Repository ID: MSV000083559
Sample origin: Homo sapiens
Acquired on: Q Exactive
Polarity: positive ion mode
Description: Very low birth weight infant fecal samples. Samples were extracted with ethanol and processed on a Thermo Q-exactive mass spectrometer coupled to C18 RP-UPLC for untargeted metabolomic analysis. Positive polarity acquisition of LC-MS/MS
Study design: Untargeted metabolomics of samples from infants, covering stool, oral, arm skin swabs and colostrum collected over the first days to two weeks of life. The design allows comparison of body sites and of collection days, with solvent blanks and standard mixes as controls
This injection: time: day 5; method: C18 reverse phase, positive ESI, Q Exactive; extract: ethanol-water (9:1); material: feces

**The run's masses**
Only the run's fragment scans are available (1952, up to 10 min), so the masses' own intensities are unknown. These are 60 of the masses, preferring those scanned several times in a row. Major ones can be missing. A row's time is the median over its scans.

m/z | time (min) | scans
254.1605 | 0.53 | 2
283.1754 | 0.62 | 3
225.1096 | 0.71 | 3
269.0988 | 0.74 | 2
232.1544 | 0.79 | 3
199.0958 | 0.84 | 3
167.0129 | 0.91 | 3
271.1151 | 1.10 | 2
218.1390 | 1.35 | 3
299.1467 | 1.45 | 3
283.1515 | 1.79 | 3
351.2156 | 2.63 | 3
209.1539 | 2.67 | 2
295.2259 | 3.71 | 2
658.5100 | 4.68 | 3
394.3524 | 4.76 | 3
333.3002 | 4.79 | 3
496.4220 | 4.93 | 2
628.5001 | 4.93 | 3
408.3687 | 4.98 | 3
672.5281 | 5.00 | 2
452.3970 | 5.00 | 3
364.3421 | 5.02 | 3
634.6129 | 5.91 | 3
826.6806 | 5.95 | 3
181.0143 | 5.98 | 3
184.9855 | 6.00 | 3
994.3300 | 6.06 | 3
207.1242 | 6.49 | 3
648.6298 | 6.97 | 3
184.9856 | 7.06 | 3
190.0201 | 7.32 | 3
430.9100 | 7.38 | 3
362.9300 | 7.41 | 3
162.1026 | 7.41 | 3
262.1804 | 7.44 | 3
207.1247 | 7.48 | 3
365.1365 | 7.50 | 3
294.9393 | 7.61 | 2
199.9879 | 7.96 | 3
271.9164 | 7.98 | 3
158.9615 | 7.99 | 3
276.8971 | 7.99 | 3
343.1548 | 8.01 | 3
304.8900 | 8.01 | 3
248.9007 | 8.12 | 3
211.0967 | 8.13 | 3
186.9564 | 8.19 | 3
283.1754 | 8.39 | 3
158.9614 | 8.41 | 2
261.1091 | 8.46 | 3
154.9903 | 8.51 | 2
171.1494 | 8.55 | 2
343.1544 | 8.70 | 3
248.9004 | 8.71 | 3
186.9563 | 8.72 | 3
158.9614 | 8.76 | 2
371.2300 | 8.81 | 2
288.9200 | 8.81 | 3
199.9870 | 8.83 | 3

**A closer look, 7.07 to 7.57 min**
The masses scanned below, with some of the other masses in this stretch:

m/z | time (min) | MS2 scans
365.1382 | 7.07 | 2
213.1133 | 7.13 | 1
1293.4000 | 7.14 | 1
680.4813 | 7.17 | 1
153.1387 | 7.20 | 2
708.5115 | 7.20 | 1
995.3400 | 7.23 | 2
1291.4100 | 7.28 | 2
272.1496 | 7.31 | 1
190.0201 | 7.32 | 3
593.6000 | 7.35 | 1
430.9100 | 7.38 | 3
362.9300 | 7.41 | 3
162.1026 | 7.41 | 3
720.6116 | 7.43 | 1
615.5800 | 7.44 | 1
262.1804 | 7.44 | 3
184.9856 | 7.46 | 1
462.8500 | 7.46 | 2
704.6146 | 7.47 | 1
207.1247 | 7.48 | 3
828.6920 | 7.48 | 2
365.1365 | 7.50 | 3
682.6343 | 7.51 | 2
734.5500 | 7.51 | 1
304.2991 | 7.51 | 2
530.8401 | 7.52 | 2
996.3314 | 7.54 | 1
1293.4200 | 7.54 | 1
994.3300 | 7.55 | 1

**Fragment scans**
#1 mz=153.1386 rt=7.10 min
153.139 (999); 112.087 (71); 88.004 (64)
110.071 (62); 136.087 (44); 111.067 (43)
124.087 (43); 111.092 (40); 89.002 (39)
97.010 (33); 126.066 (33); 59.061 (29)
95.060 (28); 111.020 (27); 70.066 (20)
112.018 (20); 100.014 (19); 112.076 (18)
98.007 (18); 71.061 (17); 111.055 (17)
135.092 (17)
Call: Best ion formula, uncertain: C9H17N2+.

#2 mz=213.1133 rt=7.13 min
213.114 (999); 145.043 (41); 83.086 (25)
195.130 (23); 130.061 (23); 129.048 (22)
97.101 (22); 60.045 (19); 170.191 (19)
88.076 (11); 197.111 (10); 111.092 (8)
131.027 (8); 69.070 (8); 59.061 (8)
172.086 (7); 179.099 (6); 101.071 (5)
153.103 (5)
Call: Best ion formula, uncertain: C12H13N4+. This ion alone may not settle the call.

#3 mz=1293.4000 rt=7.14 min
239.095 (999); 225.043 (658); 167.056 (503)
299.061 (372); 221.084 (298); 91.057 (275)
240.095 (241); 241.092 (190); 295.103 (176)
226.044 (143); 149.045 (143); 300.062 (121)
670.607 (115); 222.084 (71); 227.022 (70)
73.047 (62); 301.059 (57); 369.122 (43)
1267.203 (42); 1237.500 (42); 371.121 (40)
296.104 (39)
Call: Likely siloxane background ion. (p = 0.95)

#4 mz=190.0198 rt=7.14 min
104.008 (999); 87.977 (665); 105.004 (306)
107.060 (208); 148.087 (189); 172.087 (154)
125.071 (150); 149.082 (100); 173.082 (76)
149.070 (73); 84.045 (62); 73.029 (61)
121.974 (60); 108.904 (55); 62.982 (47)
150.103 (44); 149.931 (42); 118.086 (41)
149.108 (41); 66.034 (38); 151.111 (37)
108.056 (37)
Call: No annotation.

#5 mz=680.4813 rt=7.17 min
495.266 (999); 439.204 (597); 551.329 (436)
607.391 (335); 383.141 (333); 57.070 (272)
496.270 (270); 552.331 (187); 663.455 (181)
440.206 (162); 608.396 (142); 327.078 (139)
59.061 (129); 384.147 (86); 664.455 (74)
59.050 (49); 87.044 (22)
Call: Likely Tris(2,4-di-tert-butylphenyl)phosphate, CC(C)(C)c1ccc(OP(=O)(Oc2ccc(C(C)(C)C)cc2C(C)(C)C)Oc2ccc(C(C)(C)C)cc2C(C)(C)C)c(C(C)(C)C)c1 (C42H63O4P, [M+NH4]+). (p = 0.85). Class: Organic phosphoric acids and derivatives.
Candidates for C42H63O4P [M+NH4]+, with the chance of each:
  Tris(2,4-di-tert-butylphenyl)phosphate, CC(C)(C)c1ccc(OP(=O)(Oc2ccc(C(C)(C)C)cc2C(C)(C)C)Oc2ccc(C(C)(C)C)cc2C(C)(C)C)c(C(C)(C)C)c1 (85%)
  not listed (15%)
Peak assignments:
  663.455 C42H64O4P+ (NH3 lost)
  607.391 C38H56O4P+ (C4H11N lost)
  551.329 C34H48O4P+
  495.266 C30H40O4P+
  439.204 C26H32O4P+
  383.141 C22H24O4P+
  327.078 C18H16O4P+
  59.050 C3H7O+
  57.070 C4H9+

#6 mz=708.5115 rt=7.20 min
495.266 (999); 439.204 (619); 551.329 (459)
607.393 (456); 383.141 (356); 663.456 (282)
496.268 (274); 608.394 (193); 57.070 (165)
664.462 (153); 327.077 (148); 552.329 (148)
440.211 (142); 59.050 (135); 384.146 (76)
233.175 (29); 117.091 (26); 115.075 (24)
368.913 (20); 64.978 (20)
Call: Precursor loses C2H7N to 663.456. Small ions: 59.050 C3H7O+, 57.070 C4H9+.

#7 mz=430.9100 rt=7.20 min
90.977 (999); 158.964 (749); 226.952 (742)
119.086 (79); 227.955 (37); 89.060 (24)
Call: Likely salt cluster ion. (p = 0.80)

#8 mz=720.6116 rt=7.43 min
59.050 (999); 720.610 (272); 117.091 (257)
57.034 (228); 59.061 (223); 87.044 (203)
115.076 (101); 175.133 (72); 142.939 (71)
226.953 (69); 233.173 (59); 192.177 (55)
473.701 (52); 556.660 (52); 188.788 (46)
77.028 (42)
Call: Small ions: 87.044 C4H7O2+, 59.061 C2H7N2+, 59.050 C3H7O+, 57.034 C3H5O+.

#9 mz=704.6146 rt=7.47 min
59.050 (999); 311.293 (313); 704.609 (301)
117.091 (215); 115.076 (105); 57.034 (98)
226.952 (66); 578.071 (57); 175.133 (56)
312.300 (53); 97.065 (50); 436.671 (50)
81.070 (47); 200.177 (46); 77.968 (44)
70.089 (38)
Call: Probably Cer 42:1;O4, C42H83NO5, as [M+Na]+. This ion alone may not settle the call. (p = 0.84).
Peak assignments:
  704.609 C42H83NNaO5+ precursor
  311.293 C20H39O2+
  175.133 C9H19O3+
  117.091 C6H13O2+
  115.076 C6H11O2+
  97.065 C6H9O+
  81.070 C6H9+
  59.050 C3H7O+
  57.034 C3H5O+

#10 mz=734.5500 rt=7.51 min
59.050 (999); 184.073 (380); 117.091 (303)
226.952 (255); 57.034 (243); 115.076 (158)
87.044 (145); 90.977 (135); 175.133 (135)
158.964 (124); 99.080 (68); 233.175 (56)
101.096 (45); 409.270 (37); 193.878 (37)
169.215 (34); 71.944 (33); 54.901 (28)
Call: Small ions: 87.044 C4H7O2+, 59.050 C3H7O+, 57.034 C3H5O+.

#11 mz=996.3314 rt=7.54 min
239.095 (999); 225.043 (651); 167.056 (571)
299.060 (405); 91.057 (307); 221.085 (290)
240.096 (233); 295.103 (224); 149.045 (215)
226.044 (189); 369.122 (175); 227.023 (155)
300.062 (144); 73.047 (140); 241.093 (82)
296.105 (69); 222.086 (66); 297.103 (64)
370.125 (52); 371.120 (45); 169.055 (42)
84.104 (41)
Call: Likely siloxane background ion. (p = 0.95)

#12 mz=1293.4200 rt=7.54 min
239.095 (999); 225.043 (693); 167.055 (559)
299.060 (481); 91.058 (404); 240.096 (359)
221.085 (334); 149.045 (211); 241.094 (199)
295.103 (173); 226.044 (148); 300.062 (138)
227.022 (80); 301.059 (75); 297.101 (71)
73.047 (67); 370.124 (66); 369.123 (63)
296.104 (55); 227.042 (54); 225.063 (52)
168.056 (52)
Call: Likely siloxane background ion. (p = 0.95)

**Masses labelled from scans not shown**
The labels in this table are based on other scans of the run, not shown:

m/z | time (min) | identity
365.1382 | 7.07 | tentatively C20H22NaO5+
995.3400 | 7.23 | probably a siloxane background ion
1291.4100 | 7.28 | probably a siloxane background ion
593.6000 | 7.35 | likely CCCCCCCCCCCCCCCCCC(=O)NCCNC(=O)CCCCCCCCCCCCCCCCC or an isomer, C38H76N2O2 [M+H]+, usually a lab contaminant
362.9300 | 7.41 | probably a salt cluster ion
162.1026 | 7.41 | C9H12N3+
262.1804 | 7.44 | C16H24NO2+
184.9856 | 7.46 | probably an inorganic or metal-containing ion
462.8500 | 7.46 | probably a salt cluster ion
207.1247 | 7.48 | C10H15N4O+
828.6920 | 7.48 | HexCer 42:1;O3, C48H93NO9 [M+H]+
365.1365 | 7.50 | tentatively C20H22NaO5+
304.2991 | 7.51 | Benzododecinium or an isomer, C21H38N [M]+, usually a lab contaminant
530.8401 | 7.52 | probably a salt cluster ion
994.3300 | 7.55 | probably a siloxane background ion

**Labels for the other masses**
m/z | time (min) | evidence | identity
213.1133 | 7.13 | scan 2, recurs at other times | tentatively C12H13N4+ (perhaps background, or a peak's tail)
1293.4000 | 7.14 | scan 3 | probably a siloxane background ion
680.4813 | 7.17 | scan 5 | likely Tris(2,4-di-tert-butylphenyl)phosphate, C42H63O4P [M+NH4]+, usually a lab contaminant
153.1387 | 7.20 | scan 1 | tentatively C9H17N2+
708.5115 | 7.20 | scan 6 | unassigned
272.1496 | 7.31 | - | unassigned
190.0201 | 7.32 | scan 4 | unassigned
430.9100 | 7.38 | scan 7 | probably a salt cluster ion
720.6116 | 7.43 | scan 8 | unassigned
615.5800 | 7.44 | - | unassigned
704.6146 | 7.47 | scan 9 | likely Cer 42:1;O4, C42H83NO5 [M+Na]+
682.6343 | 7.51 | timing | probably [M+H]+ of the molecule that gives 704.6146 (likely Cer 42:1;O4)
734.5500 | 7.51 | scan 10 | unassigned
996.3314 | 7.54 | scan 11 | probably a siloxane background ion
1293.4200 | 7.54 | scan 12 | probably a siloxane background ion

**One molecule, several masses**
- At 7.47 min, 2 masses probably come from one molecule, likely Cer 42:1;O4 (C42H83NO5): 704.6146 [M+Na]+ and 682.6343 [M+H]+.